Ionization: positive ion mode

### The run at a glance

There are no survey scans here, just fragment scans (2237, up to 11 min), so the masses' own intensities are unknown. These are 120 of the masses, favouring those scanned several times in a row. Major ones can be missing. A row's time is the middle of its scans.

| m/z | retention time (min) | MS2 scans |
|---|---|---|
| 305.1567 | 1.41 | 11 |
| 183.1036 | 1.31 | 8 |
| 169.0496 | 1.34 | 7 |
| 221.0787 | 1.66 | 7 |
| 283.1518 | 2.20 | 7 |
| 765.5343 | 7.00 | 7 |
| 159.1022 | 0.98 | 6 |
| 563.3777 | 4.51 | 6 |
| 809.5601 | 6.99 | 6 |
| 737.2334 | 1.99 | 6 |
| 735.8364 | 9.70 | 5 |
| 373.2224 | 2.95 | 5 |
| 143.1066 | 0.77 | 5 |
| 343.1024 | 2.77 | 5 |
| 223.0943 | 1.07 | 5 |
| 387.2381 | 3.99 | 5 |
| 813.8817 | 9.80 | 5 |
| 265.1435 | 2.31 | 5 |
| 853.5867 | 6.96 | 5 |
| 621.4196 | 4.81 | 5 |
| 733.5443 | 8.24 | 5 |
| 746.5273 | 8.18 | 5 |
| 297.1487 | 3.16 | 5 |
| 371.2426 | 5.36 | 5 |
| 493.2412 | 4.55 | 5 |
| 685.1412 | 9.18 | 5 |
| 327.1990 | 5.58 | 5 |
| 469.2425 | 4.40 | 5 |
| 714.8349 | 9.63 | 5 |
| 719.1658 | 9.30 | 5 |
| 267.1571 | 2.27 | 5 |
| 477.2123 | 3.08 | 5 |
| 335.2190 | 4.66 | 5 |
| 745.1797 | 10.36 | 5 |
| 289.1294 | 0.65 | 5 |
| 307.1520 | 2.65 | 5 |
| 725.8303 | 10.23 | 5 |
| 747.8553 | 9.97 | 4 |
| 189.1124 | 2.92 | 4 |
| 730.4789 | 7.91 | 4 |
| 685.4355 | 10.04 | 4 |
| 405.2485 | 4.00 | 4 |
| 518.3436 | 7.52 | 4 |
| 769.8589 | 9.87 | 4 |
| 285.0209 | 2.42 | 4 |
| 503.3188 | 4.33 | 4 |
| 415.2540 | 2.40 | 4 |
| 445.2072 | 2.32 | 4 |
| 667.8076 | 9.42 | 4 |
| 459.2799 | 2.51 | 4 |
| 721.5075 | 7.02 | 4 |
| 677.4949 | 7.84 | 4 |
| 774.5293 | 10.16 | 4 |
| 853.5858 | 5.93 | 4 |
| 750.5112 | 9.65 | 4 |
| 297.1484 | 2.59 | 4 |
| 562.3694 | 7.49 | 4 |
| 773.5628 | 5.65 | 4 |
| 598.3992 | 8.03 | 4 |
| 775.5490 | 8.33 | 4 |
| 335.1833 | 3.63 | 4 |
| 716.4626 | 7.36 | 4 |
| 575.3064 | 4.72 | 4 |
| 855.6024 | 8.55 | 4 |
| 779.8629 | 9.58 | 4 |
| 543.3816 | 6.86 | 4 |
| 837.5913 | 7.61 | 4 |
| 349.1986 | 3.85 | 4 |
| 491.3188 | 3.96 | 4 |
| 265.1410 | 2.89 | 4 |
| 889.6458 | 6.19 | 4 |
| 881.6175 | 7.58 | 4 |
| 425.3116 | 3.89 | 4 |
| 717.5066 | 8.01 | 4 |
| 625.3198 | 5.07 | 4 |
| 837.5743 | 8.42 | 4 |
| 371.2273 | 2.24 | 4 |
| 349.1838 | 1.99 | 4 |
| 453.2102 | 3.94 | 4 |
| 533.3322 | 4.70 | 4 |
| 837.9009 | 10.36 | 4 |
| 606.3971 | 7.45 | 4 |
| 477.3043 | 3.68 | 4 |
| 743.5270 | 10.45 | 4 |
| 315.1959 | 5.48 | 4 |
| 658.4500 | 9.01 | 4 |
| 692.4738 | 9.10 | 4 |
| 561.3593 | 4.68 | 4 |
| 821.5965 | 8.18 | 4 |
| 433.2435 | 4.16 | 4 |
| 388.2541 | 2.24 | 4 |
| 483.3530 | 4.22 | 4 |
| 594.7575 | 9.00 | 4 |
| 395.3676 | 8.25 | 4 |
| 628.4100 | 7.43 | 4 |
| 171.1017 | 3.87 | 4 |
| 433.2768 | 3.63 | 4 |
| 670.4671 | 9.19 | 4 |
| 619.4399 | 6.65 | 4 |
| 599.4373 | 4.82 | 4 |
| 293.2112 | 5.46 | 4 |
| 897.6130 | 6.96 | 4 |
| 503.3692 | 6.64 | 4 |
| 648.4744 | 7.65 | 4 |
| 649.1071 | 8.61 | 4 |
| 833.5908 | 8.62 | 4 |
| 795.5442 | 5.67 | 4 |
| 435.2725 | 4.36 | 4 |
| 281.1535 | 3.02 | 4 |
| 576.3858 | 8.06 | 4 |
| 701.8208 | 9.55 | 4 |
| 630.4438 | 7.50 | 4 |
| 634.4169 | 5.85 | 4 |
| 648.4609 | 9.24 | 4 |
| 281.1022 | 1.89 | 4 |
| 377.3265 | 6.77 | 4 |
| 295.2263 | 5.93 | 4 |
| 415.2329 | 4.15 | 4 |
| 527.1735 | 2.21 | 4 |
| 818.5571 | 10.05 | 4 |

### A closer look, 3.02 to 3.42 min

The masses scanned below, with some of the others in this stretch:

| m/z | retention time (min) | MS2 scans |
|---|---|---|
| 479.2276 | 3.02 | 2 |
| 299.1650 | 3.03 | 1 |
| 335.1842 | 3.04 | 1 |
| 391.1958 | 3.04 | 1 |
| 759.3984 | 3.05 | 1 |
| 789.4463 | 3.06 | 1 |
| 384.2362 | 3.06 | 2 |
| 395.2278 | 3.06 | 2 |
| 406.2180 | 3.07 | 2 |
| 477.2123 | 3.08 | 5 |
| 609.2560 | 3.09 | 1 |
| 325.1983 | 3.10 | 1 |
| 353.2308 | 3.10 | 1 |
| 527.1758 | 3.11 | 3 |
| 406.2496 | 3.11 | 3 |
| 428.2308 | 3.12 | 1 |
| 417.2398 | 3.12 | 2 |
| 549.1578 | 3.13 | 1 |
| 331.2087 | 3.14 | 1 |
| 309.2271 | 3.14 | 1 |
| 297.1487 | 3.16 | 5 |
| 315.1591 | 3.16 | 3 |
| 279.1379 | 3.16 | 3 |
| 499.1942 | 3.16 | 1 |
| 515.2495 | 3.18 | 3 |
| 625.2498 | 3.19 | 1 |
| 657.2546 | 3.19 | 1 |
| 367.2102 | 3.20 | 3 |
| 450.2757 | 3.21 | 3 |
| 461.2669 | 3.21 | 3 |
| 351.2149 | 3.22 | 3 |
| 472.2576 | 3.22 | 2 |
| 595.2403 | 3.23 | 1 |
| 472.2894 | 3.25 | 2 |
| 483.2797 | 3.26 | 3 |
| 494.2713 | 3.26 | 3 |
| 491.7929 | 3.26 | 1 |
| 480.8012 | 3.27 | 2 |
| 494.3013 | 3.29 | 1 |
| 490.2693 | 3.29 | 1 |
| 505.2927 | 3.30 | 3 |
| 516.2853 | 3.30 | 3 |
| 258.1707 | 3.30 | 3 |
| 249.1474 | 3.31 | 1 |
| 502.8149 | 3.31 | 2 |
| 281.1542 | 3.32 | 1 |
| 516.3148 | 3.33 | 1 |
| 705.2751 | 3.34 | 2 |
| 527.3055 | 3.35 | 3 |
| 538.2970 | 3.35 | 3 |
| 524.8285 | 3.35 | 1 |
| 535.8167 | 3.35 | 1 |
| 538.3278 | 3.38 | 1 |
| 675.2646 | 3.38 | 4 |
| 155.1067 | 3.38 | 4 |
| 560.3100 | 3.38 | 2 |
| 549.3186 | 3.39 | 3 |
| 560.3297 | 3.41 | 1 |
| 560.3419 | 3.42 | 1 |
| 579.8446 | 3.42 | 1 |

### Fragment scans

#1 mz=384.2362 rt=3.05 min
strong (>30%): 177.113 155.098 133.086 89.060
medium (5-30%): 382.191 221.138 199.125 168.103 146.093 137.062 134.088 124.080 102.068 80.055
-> Tentative composition C20H34NO6+. This scan alone may not settle the call. (p = 0.86).
Peaks:
  m/z 89.060 C4H9O2+
  m/z 133.086 C6H13O3+
  m/z 221.138 C10H21O5+

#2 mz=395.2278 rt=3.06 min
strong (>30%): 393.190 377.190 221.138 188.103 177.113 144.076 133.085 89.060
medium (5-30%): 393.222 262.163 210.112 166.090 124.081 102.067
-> Small ions: 144.076 C5H10N3O2+, 89.060 C4H9O2+. Possible markers: 89.060 (polyethylene glycol unit). Formula: undetermined. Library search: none.

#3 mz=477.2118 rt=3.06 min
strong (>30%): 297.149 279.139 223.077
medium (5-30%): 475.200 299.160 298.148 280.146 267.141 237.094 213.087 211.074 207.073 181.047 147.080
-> Likely formula C25H32O9 ([M+H]+, ion C25H33O9+). This scan alone may not settle the call. (p = 0.77).
Peaks:
  m/z 147.080 C10H11O+
  m/z 211.074 C14H11O2+
  m/z 279.139 C19H19O2+
  m/z 280.146 C19H20O2+•
  m/z 297.149 C19H21O3+

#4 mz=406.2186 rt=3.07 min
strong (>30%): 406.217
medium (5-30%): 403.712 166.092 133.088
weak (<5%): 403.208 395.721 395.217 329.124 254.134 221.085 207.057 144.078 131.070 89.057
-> Tentative composition C20H33NNaO6+. This ion alone may not settle the call.

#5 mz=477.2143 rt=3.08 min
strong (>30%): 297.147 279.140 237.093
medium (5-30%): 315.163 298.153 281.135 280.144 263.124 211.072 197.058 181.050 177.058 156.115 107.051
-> The ion is C25H33O9+. This scan alone may not settle the call.

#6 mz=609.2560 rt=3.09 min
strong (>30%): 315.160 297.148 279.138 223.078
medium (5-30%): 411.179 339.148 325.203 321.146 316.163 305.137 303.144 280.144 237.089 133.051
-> Likely formula C30H40O13 ([M+H]+, ion C30H41O13+). This scan alone may not settle the call. (p = 0.75).
Peaks:
  m/z 279.138 C19H19O2+
  m/z 297.148 C19H21O3+
  m/z 303.144 C14H23O7+
  m/z 305.137 C17H21O5+
  m/z 315.160 C19H23O4+
  m/z 411.179 C24H27O6+

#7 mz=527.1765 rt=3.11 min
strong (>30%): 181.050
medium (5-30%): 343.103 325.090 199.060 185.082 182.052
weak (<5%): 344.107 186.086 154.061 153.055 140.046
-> Tentatively COc1cc(C(=O)OCC2OC(Oc3cc(OC)c(OC)c(OC)c3)C(O)C(O)C2O)cc(OC)c1O or a related isomer (C24H30O13, [M+H]+). (p = 0.53). Likely class: Tannins.
Chance of each structure for C24H30O13 [M+H]+:
  COc1cc(C(=O)OCC2OC(Oc3cc(OC)c(OC)c(OC)c3)C(O)C(O)C2O)cc(OC)c1O (0.12)
  COc1cc(OC)c(OC2OC(COC(=O)c3cc(OC)c(O)c(OC)c3)C(O)C(O)C2O)c(OC)c1 (in silico) (0.04)
  something else (0.84)
Peaks:
  m/z 181.050 C9H9O4+
  m/z 199.060 C9H11O5+
  m/z 325.090 C15H17O8+
  m/z 343.103 C15H19O9+

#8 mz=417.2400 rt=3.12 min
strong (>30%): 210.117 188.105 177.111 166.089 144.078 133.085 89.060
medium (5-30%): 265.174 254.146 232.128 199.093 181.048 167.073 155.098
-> Small ions: 89.060 C4H9O2+. Possible markers: 89.060 (polyethylene glycol unit). Formula: undetermined. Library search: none.

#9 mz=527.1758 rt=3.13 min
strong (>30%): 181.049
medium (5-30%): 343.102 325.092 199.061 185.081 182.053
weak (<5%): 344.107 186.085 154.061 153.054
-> Tentatively COc1cc(C(=O)OCC2OC(Oc3cc(OC)c(OC)c(OC)c3)C(O)C(O)C2O)cc(OC)c1O or a related isomer (C24H30O13, [M+H]+). (p = 0.53).
Chance of each structure for C24H30O13 [M+H]+:
  COc1cc(C(=O)OCC2OC(Oc3cc(OC)c(OC)c(OC)c3)C(O)C(O)C2O)cc(OC)c1O (0.12)
  COc1cc(OC)c(OC2OC(COC(=O)c3cc(OC)c(O)c(OC)c3)C(O)C(O)C2O)c(OC)c1 (in silico) (0.04)
  something else (0.84)
Peaks:
  m/z 153.054 C8H9O3+
  m/z 181.049 C9H9O4+
  m/z 185.081 C9H13O4+
  m/z 325.092 C15H17O8+
  m/z 343.102 C15H19O9+

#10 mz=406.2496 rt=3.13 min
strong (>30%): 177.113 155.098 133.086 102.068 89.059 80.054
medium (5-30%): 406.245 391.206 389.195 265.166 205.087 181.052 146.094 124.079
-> Small ions: 133.086 C6H13O3+, 89.059 C4H9O2+. Possible markers: 133.086 (polyethylene glycol unit), 89.059 (polyethylene glycol unit). Formula: undetermined. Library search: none.

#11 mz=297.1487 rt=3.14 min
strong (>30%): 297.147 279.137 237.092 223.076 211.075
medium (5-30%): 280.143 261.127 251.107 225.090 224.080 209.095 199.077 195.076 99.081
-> The ion is C19H21O3+. This scan alone may not settle the call.

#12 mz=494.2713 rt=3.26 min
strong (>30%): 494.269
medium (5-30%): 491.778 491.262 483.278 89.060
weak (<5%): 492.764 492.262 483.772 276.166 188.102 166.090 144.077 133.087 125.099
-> Tentative composition C24H41NNaO8+. This ion alone may not settle the call.

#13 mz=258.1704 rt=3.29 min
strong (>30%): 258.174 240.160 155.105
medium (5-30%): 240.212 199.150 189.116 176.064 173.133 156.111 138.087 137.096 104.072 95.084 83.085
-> Tentative composition C13H24NO4+.

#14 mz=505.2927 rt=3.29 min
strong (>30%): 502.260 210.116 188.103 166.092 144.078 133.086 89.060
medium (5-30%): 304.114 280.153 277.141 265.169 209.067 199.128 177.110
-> Small ions: 133.086 C6H13O3+, 89.060 C4H9O2+. Possible markers: 133.086 (polyethylene glycol unit), 89.060 (polyethylene glycol unit). Formula: undetermined. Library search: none.

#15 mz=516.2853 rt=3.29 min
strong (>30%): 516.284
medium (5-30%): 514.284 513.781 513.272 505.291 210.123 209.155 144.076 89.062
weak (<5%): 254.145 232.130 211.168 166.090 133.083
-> Tentative composition C22H46NO10S+. This scan alone may not settle the call.

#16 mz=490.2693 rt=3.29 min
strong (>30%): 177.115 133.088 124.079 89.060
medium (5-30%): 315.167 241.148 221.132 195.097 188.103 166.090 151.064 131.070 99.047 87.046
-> Small ions: 131.070 C6H11O3+, 89.060 C4H9O2+. Possible markers: 89.060 (polyethylene glycol unit). Formula: undetermined. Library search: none.

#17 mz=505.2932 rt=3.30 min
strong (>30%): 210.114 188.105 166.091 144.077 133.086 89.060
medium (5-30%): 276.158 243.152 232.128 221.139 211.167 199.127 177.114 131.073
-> Small ions: 133.086 C6H13O3+, 89.060 C4H9O2+. Possible markers: 133.086 (polyethylene glycol unit), 89.060 (polyethylene glycol unit). Formula: undetermined. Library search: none.

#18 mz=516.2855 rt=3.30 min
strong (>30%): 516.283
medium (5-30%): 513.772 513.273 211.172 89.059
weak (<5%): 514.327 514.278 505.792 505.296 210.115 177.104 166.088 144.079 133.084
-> Tentative composition C22H46NO10S+. This scan alone may not settle the call.

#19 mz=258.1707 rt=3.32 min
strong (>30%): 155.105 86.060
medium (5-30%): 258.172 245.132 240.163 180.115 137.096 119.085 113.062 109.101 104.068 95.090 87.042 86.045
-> The ion is C13H24NO4+. This scan alone may not settle the call. Much of the strong signal is not assigned to this ion.

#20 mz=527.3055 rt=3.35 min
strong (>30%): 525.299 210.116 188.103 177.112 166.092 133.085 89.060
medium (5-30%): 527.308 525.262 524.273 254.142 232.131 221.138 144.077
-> Tentative composition C24H47O12+. This scan alone may not settle the call. (p = 0.82).
Peaks:
  m/z 89.060 C4H9O2+
  m/z 133.085 C6H13O3+
  m/z 177.112 C8H17O4+
  m/z 221.138 C10H21O5+
  m/z 527.308 C24H47O12+ (precursor)

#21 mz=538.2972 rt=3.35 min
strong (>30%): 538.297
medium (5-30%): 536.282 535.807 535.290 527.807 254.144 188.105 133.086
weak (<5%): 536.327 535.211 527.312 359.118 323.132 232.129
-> Tentative composition C26H45NNaO9+. This ion alone may not settle the call.

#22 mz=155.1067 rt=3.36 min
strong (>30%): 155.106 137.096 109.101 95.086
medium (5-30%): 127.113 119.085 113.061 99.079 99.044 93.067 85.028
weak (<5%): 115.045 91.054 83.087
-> Likely formula C9H14O2 ([M+H]+, ion C9H15O2+). This scan alone may not settle the call. (p = 0.86).
Chance of each structure for C9H14O2 [M+H]+:
  5-pent-1-enyloxolan-2-one, CCCC=CC1CCC(=O)O1 (0.13)
  5-(3-methylbut-1-enyl)oxolan-2-one, CC(C)C=CC1CCC(=O)O1 (0.04)
  something else (0.83)
Peaks:
  m/z 85.028 C4H5O2+ (loss of C5H10)
  m/z 91.054 C7H7+
  m/z 99.044 C5H7O2+ (loss of C4H8)
  m/z 109.101 C8H13+ (loss of CH2O2)
  m/z 119.085 C9H11+ (loss of 2 H2O)
  m/z 137.096 C9H13O+ (loss of H2O)
  m/z 155.106 C9H15O2+ (precursor)

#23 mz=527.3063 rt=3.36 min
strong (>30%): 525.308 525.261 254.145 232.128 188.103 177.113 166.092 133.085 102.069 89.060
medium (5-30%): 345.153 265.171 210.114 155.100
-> Tentative composition C24H47O12+. This scan alone may not settle the call. Much of the strong signal is not assigned to this ion.

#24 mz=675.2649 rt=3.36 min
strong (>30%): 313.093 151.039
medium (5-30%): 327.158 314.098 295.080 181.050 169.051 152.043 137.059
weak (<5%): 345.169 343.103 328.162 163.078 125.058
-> Tentatively COc1cc(CC(CO)C(CO)Cc2ccc(OC3OC(COC(=O)c4ccc(O)c(OC)c4)C(O)C(O)C3O)c(OC)c2)ccc1O or a related isomer (C34H42O14, [M+H]+). (p = 0.52).
Chance of each structure for C34H42O14 [M+H]+:
  COc1cc(CC(CO)C(CO)Cc2ccc(OC3OC(COC(=O)c4ccc(O)c(OC)c4)C(O)C(O)C3O)c(OC)c2)ccc1O (0.41)
  something else (0.59)
Peaks:
  m/z 137.059 C8H9O2+
  m/z 151.039 C8H7O3+
  m/z 181.050 C9H9O4+
  m/z 295.080 C14H15O7+
  m/z 327.158 C20H23O4+

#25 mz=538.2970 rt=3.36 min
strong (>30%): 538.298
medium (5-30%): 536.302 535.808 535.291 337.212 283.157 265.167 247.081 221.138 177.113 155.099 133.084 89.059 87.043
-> Tentative composition C26H45NNaO9+. This ion alone may not settle the call.

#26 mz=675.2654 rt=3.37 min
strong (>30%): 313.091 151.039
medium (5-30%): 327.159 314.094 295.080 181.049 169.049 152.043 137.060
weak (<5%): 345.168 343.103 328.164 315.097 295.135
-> Tentatively COc1cc(CC(CO)C(CO)Cc2ccc(OC3OC(COC(=O)c4ccc(O)c(OC)c4)C(O)C(O)C3O)c(OC)c2)ccc1O or a related isomer (C34H42O14, [M+H]+). (p = 0.52).
Chance of each structure for C34H42O14 [M+H]+:
  COc1cc(CC(CO)C(CO)Cc2ccc(OC3OC(COC(=O)c4ccc(O)c(OC)c4)C(O)C(O)C3O)c(OC)c2)ccc1O (0.41)
  something else (0.59)
Peaks:
  m/z 137.060 C8H9O2+
  m/z 151.039 C8H7O3+
  m/z 169.049 C8H9O4+
  m/z 181.049 C9H9O4+
  m/z 295.080 C14H15O7+
  m/z 313.091 C14H17O8+
  m/z 327.159 C20H23O4+

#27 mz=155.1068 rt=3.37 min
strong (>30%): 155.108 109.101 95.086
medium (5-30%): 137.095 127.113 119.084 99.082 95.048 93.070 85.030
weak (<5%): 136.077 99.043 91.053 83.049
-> Likely formula C9H14O2 ([M+H]+, ion C9H15O2+). This scan alone may not settle the call. (p = 0.92).
Chance of each structure for C9H14O2 [M+H]+:
  Octahydrocoumarin, trans-(-)-, O=C1CCC2CCCCC2O1 (0.30)
  5-pent-1-enyloxolan-2-one, CCCC=CC1CCC(=O)O1 (0.16)
  5-(3-methylbut-1-enyl)oxolan-2-one, CC(C)C=CC1CCC(=O)O1 (0.04)
  5-(2,2-dimethylcyclopropyl)oxolan-2-one, CC1(C)CC1C1CCC(=O)O1 (0.03)
  something else (0.47)
Peaks:
  m/z 83.049 C5H7O+ (loss of C4H8O)
  m/z 93.070 C7H9+ (loss of C2H6O2)
  m/z 95.048 C6H7O+ (loss of C3H8O)
  m/z 95.086 C7H11+ (loss of C2H4O2)
  m/z 99.043 C5H7O2+ (loss of C4H8)
  m/z 109.101 C8H13+ (loss of CH2O2)
  m/z 137.095 C9H13O+ (loss of H2O)
  m/z 155.108 C9H15O2+ (precursor)

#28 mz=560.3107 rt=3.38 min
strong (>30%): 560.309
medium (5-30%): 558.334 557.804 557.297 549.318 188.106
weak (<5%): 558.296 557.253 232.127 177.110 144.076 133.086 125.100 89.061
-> Small ions: 144.076 C5H10N3O2+, 133.086 C6H13O3+. Possible markers: 133.086 (polyethylene glycol unit). Formula: undetermined. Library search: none.

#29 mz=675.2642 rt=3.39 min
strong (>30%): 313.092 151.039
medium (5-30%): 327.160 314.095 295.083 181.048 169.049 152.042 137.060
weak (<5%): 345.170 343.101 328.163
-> Tentatively COc1cc(CC(CO)C(CO)Cc2ccc(OC3OC(COC(=O)c4ccc(O)c(OC)c4)C(O)C(O)C3O)c(OC)c2)ccc1O or a related isomer (C34H42O14, [M+H]+). (p = 0.52). Likely class: Lignan glycosides.
Chance of each structure for C34H42O14 [M+H]+:
  COc1cc(CC(CO)C(CO)Cc2ccc(OC3OC(COC(=O)c4ccc(O)c(OC)c4)C(O)C(O)C3O)c(OC)c2)ccc1O (0.41)
  something else (0.59)
Peaks:
  m/z 137.060 C8H9O2+
  m/z 151.039 C8H7O3+
  m/z 169.049 C8H9O4+
  m/z 181.048 C9H9O4+
  m/z 313.092 C14H17O8+
  m/z 327.160 C20H23O4+

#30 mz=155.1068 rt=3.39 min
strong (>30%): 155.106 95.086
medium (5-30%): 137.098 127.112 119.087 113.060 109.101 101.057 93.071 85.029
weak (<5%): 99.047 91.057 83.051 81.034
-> Likely formula C9H14O2 ([M+H]+, ion C9H15O2+). This scan alone may not settle the call. (p = 0.86).
Chance of each structure for C9H14O2 [M+H]+:
  5-pent-1-enyloxolan-2-one, CCCC=CC1CCC(=O)O1 (0.13)
  5-(3-methylbut-1-enyl)oxolan-2-one, CC(C)C=CC1CCC(=O)O1 (0.04)
  something else (0.83)
Peaks:
  m/z 81.034 C5H5O+ (loss of C4H10O)
  m/z 85.029 C4H5O2+ (loss of C5H10)
  m/z 95.086 C7H11+ (loss of C2H4O2)
  m/z 109.101 C8H13+ (loss of CH2O2)
  m/z 113.060 C6H9O2+ (loss of C3H6)
  m/z 127.112 C8H15O+ (loss of CO)
  m/z 155.106 C9H15O2+ (precursor)

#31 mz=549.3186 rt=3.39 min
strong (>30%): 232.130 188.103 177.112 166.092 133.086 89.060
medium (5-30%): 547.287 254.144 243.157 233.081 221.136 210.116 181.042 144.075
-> Small ions: 133.086 C6H13O3+, 89.060 C4H9O2+. Possible markers: 133.086 (polyethylene glycol unit), 89.060 (polyethylene glycol unit). Formula: undetermined. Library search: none.

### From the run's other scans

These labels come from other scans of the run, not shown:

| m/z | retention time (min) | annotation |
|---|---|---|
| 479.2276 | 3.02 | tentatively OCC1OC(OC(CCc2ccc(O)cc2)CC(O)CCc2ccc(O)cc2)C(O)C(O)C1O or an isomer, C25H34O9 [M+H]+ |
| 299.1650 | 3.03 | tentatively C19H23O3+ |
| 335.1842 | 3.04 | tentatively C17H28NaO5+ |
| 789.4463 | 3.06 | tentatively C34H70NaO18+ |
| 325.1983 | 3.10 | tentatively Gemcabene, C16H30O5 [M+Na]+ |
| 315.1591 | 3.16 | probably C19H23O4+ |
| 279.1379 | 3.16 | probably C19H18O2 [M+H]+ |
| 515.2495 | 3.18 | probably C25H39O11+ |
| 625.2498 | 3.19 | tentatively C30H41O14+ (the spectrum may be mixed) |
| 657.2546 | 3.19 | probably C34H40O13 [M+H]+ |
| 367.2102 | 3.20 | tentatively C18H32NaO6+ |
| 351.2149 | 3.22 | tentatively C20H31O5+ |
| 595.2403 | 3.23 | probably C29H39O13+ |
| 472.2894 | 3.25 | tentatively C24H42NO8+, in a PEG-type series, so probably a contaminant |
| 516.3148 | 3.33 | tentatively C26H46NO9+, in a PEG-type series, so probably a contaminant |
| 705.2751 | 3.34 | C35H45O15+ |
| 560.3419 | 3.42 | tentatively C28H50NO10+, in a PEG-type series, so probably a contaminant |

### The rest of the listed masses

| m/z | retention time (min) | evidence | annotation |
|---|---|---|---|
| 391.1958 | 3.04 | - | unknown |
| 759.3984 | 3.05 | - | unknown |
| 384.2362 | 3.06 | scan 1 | tentatively C20H34NO6+, in a PEG-type series, so probably a contaminant |
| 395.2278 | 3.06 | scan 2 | unknown |
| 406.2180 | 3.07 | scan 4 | tentatively C20H33NNaO6+ |
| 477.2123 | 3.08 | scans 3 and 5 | probably C25H32O9 [M+H]+ |
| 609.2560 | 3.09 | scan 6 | probably C30H40O13 [M+H]+ |
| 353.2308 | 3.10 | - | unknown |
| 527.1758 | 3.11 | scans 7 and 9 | tentatively COc1cc(C(=O)OCC2OC(Oc3cc(OC)c(OC)c(OC)c3)C(O)C(O)C2O)cc(OC)c1O or an isomer, C24H30O13 [M+H]+ |
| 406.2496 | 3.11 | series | likely an ethoxylated polymer, one of a series with steps of C2H4O |
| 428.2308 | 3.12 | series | likely an ethoxylated polymer, one of a series with steps of C2H4O |
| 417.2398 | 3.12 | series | likely an ethoxylated polymer, one of a series with steps of C2H4O |
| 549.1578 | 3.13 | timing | probably [M+Na]+ of the molecule that gives 527.1758 (C24H30O13) |
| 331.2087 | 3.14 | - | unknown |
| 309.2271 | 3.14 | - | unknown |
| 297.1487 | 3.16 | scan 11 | probably C19H21O3+ |
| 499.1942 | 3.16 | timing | probably [M+Na]+ of the molecule that gives 477.2123 (C25H32O9) |
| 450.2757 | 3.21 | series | likely an ethoxylated polymer, one of a series with steps of C2H4O |
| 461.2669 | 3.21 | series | likely an ethoxylated polymer, one of a series with steps of C2H4O |
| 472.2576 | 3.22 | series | likely an ethoxylated polymer, one of a series with steps of C2H4O |
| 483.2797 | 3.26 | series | likely an ethoxylated polymer, one of a series with steps of C2H4O |
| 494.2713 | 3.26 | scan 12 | tentatively C24H41NNaO8+, in a PEG-type series, so probably a contaminant |
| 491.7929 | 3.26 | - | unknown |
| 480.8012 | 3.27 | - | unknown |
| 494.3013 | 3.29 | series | likely an ethoxylated polymer, one of a series with steps of C2H4O |
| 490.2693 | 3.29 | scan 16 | unknown |
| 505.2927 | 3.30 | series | likely an ethoxylated polymer, one of a series with steps of C2H4O |
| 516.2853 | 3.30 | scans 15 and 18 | tentatively C22H46NO10S+, in a PEG-type series, so probably a contaminant |
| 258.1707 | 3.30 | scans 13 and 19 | tentatively C13H24NO4+ |
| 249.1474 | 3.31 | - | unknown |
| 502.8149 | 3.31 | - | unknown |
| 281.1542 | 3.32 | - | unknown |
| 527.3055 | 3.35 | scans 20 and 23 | tentatively C24H47O12+, in a PEG-type series, so probably a contaminant |
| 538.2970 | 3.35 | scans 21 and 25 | tentatively C26H45NNaO9+, in a PEG-type series, so probably a contaminant |
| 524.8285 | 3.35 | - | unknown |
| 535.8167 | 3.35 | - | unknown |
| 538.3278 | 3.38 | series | likely an ethoxylated polymer, one of a series with steps of C2H4O |
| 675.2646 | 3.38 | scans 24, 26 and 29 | tentatively COc1cc(CC(CO)C(CO)Cc2ccc(OC3OC(COC(=O)c4ccc(O)c(OC)c4)C(O)C(O)C3O)c(OC)c2)ccc1O or an isomer, C34H42O14 [M+H]+ |
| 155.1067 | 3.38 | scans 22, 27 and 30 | probably C9H14O2 [M+H]+ |
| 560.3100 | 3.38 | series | likely an ethoxylated polymer, one of a series with steps of C2H4O |
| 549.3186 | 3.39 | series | likely an ethoxylated polymer, one of a series with steps of C2H4O |
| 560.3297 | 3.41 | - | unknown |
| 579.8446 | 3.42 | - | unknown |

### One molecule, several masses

- At 3.08 min, 2 masses probably come from one molecule, C25H32O9: 477.2123 [M+H]+ and 499.1942 [M+Na]+.
- At 3.11 min, 2 masses probably come from one molecule, tentatively COc1cc(C(=O)OCC2OC(Oc3cc(OC)c(OC)c(OC)c3)C(O)C(O)C2O)cc(OC)c1O or an isomer (C24H30O13): 527.1758 [M+H]+ and 549.1578 [M+Na]+.